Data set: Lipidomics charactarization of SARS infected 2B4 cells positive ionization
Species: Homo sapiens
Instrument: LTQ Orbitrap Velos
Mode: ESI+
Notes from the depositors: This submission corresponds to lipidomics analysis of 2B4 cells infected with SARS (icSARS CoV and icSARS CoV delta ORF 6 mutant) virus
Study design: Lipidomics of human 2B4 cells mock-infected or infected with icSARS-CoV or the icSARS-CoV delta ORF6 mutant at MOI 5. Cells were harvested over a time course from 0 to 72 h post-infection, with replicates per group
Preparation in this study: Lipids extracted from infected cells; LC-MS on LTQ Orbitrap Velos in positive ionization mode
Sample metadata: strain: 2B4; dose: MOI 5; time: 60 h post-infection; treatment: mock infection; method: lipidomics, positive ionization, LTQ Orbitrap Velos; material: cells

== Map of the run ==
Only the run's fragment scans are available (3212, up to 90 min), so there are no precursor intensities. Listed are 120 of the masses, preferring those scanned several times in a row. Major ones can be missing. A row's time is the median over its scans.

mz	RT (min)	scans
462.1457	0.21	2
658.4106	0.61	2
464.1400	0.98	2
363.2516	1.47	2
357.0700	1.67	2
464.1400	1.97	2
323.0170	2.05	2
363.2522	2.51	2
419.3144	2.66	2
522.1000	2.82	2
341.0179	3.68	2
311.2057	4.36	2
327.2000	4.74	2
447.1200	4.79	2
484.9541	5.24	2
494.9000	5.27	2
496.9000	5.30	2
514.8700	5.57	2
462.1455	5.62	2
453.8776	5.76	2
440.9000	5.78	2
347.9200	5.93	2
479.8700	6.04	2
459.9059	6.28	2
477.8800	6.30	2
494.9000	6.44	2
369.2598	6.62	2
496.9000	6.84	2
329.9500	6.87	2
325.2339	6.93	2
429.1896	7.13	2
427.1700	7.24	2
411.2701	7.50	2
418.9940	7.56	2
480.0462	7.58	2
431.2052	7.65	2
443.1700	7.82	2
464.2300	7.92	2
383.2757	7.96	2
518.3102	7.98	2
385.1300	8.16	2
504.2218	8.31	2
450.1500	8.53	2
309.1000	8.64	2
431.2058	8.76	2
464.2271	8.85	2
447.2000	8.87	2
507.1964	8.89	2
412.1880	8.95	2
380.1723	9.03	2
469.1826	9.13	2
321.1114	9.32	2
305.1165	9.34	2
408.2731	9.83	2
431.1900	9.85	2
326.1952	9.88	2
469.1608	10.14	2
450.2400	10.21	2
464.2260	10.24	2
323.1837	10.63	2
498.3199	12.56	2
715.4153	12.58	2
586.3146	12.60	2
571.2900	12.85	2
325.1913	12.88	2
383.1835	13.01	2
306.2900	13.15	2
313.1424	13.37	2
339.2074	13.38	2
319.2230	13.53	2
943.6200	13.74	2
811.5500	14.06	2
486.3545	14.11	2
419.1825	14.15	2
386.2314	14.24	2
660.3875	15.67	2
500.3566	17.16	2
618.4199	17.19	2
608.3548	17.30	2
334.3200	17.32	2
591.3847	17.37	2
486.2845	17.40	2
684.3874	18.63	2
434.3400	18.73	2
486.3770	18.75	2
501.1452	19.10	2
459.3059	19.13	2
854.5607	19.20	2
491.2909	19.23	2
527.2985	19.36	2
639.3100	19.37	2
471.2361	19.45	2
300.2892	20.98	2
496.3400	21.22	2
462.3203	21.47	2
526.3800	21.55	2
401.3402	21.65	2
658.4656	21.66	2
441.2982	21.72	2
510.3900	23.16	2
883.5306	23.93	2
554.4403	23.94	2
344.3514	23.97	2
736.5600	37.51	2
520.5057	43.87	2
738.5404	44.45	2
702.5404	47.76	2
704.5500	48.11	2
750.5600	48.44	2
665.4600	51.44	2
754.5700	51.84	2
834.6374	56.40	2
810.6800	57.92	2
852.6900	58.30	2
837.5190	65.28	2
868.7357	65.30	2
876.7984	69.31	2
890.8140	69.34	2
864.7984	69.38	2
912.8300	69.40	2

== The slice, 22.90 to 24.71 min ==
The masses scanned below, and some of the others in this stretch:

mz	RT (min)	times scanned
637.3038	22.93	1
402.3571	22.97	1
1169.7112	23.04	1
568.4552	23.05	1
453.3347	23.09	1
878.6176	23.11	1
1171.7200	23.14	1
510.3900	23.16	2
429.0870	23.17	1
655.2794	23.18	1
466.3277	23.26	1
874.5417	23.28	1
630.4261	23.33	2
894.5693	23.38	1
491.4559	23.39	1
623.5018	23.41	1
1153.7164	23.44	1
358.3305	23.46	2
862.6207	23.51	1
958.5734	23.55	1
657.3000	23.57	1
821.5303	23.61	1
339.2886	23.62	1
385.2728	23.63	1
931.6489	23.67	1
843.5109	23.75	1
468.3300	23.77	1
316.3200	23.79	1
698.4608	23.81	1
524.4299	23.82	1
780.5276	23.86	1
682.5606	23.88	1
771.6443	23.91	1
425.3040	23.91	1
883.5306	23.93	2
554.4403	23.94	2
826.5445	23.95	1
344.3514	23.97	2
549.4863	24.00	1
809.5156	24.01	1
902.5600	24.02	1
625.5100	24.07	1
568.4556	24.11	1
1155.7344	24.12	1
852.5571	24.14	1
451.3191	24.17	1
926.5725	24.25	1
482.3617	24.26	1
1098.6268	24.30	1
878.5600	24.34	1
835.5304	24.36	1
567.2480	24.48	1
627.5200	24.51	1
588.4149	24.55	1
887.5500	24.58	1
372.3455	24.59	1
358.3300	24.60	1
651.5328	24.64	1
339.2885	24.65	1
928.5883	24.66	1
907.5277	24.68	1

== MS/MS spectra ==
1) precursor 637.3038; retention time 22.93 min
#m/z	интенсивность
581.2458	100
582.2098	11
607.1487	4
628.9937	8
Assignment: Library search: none. Ranked ion formulas (unconfirmed): C29H49O15+, score 0.08. Mass differences fit C4H8 to 581.2458.

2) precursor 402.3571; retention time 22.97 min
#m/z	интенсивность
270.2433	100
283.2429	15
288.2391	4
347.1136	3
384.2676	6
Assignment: Ion formula probably C23H48NO4+. This scan alone may not settle the call.
Peak formulas, by exact mass: 270.2433: C16H32NO2+

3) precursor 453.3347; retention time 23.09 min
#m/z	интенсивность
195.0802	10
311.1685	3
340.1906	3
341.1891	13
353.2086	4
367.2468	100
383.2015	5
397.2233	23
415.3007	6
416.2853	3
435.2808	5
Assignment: Ion formula probably C30H45O3+. This scan alone may not settle the call. Some main peaks are unassigned, so the spectrum may be mixed.

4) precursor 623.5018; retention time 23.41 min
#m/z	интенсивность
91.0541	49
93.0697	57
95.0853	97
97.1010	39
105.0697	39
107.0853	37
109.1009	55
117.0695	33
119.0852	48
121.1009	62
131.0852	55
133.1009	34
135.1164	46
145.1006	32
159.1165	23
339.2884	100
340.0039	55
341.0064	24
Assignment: C41H67O4+; most likely C41H68O5 as [M+H-H2O]+. No structure assigned.
Peak formulas, by exact mass: 91.0541: C7H7+; 93.0697: C7H9+; 95.0853: C7H11+; 97.1010: C7H13+; 105.0697: C8H9+; 107.0853: C8H11+; 109.1009: C8H13+; 117.0695: C9H9+; 119.0852: C9H11+; 121.1009: C9H13+; 131.0852: C10H11+; 133.1009: C10H13+; 135.1164: C10H15+; 145.1006: C11H13+; 159.1165: C12H15+; 339.2884: C21H39O3+

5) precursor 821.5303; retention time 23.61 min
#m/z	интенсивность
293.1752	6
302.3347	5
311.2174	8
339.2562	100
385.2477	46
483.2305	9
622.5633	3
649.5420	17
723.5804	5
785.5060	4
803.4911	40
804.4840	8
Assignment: Ion formula probably C46H78O10P+.
Peak formulas, by exact mass: 293.1752: C17H25O4+; 339.2562: C20H35O4+; 483.2305: C21H40O10P+

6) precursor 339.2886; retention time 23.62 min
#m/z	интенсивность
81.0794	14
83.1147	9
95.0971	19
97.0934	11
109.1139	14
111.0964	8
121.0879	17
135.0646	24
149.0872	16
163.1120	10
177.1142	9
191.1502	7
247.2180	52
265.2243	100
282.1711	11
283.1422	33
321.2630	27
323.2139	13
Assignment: The ion is C21H39O3+. This scan alone may not settle the call. Some main peaks are unassigned, so the spectrum may be mixed.

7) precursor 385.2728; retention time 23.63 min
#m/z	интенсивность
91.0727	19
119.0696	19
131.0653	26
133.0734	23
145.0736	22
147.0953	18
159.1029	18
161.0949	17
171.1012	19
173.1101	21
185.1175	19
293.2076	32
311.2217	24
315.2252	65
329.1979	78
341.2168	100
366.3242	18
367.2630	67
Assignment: Ion formula probably C25H37O3+. This scan alone may not settle the call. Some main peaks are unassigned, so the spectrum may be mixed.

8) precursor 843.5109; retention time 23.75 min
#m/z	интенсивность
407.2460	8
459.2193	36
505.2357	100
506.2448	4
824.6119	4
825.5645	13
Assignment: Ion formula probably C46H77NaO10P+.

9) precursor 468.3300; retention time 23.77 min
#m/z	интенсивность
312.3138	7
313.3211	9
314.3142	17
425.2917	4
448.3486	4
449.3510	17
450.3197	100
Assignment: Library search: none. Formula: undetermined. Mass differences fit H2O to 450.3197.

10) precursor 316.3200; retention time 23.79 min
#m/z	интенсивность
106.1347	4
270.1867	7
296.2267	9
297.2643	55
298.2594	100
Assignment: Ion formula probably C19H42NO2+. This scan alone may not settle the call. Some main peaks are unassigned, so the spectrum may be mixed.

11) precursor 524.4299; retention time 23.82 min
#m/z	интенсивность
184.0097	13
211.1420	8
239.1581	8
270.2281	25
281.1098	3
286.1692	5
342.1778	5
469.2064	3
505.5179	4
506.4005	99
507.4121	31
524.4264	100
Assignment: Ion formula probably C31H58NO5+. This scan alone may not settle the call.

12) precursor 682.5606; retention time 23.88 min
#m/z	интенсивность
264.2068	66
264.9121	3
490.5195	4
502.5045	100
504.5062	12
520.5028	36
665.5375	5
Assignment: Reads as inorganic or metal-containing ion. This scan alone may not settle the call.

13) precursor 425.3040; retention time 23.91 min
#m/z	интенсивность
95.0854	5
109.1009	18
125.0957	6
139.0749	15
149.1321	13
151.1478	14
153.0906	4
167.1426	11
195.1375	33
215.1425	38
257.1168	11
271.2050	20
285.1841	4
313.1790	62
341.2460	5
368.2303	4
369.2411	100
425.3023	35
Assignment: C28H41O3+; most likely C28H40O3 as [M+H]+. No structure assigned.
Peak formulas, by exact mass: 95.0854: C7H11+; 109.1009: C8H13+; 125.0957: C8H13O+; 139.0749: C8H11O2+; 149.1321: C11H17+; 151.1478: C11H19+; 167.1426: C11H19O+; 195.1375: C12H19O2+; 215.1425: C15H19O+; 257.1168: C16H17O3+; 271.2050: C19H27O+; 285.1841: C19H25O2+; 313.1790: C20H25O3+; 341.2460: C23H33O2+; 369.2411: C24H33O3+; 425.3023: precursor

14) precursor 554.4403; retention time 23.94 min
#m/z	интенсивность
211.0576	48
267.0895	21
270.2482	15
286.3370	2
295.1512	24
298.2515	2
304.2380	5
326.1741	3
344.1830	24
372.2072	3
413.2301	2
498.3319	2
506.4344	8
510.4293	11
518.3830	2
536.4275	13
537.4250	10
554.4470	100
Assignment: Ion formula probably C32H60NO6+. This scan alone may not settle the call.
Peak formulas, by exact mass: 211.0576: C10H11O5+; 295.1512: C16H23O5+; 536.4275: C32H58NO5+; 554.4470: precursor

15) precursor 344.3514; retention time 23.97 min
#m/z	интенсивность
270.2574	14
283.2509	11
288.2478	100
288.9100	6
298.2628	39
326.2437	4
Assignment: Ion formula probably C21H46NO2+. This scan alone may not settle the call. Some main peaks are unassigned, so the spectrum may be mixed.

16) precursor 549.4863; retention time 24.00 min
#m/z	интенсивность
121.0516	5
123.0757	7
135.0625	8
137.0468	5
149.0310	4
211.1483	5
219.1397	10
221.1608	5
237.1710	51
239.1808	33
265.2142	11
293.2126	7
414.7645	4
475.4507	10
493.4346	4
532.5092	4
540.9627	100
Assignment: The ion is C35H65O4+. This scan alone may not settle the call. Some main peaks are unassigned, so the spectrum may be mixed.

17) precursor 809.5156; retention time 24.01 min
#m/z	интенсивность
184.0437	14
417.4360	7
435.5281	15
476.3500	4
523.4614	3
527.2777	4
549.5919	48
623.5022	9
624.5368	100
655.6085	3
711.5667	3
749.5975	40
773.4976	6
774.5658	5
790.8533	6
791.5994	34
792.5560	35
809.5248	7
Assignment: A weak lead: PI 32:1, C41H77O13P, [M+H]+. This scan alone may not settle the call.
Peak formulas, by exact mass: 773.4976: C41H74O11P+; 809.5248: precursor

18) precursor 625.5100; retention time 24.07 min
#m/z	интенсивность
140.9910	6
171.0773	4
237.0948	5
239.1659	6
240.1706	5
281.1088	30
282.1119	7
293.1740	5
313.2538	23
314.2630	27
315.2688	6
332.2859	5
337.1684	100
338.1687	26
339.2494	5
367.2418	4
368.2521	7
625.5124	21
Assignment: Ion formula probably C41H67O4+. The selected precursor is its M+2 isotope peak.

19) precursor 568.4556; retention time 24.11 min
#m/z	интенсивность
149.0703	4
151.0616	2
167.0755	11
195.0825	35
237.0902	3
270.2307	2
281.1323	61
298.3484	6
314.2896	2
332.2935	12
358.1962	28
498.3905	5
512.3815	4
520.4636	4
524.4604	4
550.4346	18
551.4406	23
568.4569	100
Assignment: Ion formula probably C33H62NO6+. This scan alone may not settle the call.

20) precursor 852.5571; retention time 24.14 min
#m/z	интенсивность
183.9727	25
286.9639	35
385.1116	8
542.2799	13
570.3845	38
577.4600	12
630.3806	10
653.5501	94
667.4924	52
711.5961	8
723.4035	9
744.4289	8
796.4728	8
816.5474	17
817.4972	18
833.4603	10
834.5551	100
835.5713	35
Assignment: Ion formula probably C43H83NO13P+. This scan alone may not settle the call.
Peak formulas, by exact mass: 653.5501: C36H78O7P+; 723.4035: C35H64O13P+; 834.5551: C43H81NO12P+

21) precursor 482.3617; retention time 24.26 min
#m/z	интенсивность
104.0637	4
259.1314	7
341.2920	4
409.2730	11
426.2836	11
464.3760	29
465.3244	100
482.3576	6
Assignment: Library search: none. Ranked ion formulas (unconfirmed): C31H48NO3+, score 0.26.

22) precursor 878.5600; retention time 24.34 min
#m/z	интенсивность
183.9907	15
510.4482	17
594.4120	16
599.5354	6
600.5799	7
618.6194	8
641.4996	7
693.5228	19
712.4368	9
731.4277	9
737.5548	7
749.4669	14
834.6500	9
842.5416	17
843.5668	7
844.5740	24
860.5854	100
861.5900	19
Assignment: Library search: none. Formula: undetermined. Mass differences fit H2S to 844.5740, 2 H2O to 842.5416.

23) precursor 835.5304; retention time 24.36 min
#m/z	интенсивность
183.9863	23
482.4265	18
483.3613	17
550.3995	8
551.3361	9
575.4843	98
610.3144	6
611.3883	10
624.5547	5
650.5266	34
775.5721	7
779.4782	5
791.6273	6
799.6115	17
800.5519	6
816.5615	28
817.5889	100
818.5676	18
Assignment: Ion formula probably C43H80O13P+. This scan alone may not settle the call.
Peak formulas, by exact mass: 483.3613: C28H52O4P+; 611.3883: C30H60O10P+

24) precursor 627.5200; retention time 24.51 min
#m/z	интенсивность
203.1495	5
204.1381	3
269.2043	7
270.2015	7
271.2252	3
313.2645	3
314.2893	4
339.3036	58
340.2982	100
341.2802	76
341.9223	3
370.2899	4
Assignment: Ion formula probably C41H69O4+.

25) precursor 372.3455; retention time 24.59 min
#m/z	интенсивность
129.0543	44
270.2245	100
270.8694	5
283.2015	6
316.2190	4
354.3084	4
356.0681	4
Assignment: Ion formula probably C22H46NO3+. This scan alone may not settle the call. Some main peaks are unassigned, so the spectrum may be mixed.

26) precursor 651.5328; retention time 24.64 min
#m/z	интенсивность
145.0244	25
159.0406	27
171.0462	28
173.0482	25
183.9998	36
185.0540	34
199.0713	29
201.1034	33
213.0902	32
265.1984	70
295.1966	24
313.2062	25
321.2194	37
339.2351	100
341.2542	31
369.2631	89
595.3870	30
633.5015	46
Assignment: Ion formula probably C43H71O4+. This scan alone may not settle the call. Some main peaks are unassigned, so the spectrum may be mixed.

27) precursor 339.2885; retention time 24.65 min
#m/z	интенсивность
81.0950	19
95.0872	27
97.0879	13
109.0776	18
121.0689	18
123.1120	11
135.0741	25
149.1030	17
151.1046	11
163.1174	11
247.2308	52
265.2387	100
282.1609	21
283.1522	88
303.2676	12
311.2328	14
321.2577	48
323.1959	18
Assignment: Ion formula probably C21H39O3+. This scan alone may not settle the call. Some main peaks are unassigned, so the spectrum may be mixed.

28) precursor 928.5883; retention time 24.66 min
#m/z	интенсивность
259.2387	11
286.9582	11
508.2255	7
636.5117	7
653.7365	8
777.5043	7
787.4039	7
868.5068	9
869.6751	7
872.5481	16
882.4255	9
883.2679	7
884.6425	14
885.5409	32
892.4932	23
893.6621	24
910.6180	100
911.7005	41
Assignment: Ion formula probably C49H87NO13P+. This scan alone may not settle the call. Some main peaks are unassigned, so the spectrum may be mixed.

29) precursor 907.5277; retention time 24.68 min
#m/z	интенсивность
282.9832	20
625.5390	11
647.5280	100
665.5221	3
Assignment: C47H81NaO13P+; most likely C47H81O13P as [M+Na]+. No structure assigned. This scan alone may not settle the call.

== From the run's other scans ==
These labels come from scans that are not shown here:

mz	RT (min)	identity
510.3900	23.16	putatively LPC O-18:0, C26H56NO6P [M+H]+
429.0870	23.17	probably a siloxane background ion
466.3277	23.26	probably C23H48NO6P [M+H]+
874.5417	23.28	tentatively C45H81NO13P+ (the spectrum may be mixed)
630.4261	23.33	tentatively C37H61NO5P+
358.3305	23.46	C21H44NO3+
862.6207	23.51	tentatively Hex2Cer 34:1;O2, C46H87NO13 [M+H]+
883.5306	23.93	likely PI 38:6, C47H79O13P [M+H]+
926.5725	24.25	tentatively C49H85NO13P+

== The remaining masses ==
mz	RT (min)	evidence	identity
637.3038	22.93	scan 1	unknown
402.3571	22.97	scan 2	tentatively C23H48NO4+
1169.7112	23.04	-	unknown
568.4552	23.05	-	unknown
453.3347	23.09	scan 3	tentatively C30H45O3+ (the spectrum may be mixed)
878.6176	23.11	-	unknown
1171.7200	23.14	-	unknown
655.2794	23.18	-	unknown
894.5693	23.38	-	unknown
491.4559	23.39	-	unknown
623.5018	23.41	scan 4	probably C41H68O5 [M+H-H2O]+
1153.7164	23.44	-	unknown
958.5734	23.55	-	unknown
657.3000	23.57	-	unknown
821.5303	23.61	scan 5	tentatively C46H78O10P+
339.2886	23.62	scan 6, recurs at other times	probably C21H39O3+ (the spectrum may be mixed) (perhaps background, or a peak's tail)
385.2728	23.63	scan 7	tentatively C25H37O3+ (the spectrum may be mixed)
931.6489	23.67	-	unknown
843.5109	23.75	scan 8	tentatively C46H77NaO10P+
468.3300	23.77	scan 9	unknown
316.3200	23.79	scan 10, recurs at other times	tentatively C19H42NO2+ (the spectrum may be mixed) (perhaps background, or a peak's tail)
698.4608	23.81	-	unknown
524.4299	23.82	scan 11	tentatively C31H58NO5+
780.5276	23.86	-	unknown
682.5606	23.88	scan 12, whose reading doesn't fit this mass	unknown
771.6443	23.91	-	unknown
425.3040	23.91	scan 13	probably C28H40O3 [M+H]+
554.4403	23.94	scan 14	tentatively C32H60NO6+
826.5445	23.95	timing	probably [M+NH4]+ of the molecule that gives 809.5156 (tentatively PI 32:1)
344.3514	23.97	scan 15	tentatively C21H46NO2+ (the spectrum may be mixed)
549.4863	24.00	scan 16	probably C35H65O4+ (the spectrum may be mixed)
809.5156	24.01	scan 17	tentatively PI 32:1, C41H77O13P [M+H]+
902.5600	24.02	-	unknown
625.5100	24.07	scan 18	perhaps an isotope peak of C41H67O4+
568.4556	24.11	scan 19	tentatively C33H62NO6+
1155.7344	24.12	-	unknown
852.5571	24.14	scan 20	tentatively C43H83NO13P+
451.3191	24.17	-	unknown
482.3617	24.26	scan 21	unknown
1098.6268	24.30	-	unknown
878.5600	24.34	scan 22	unknown
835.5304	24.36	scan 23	tentatively C43H80O13P+
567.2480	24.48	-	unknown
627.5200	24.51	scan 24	perhaps an isotope peak of C41H69O4+
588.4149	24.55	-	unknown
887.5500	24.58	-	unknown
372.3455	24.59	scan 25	tentatively C22H46NO3+ (the spectrum may be mixed)
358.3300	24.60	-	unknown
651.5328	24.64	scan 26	tentatively C43H71O4+ (the spectrum may be mixed)
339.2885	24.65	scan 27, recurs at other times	tentatively C21H39O3+ (the spectrum may be mixed) (perhaps background, or a peak's tail)
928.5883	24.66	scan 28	tentatively C49H87NO13P+ (the spectrum may be mixed)
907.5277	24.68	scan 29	probably C47H81O13P [M+Na]+

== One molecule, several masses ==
- At 24.01 min, 2 masses probably come from one molecule, tentatively PI 32:1 (C41H77O13P): 809.5156 [M+H]+ and 826.5445 [M+NH4]+.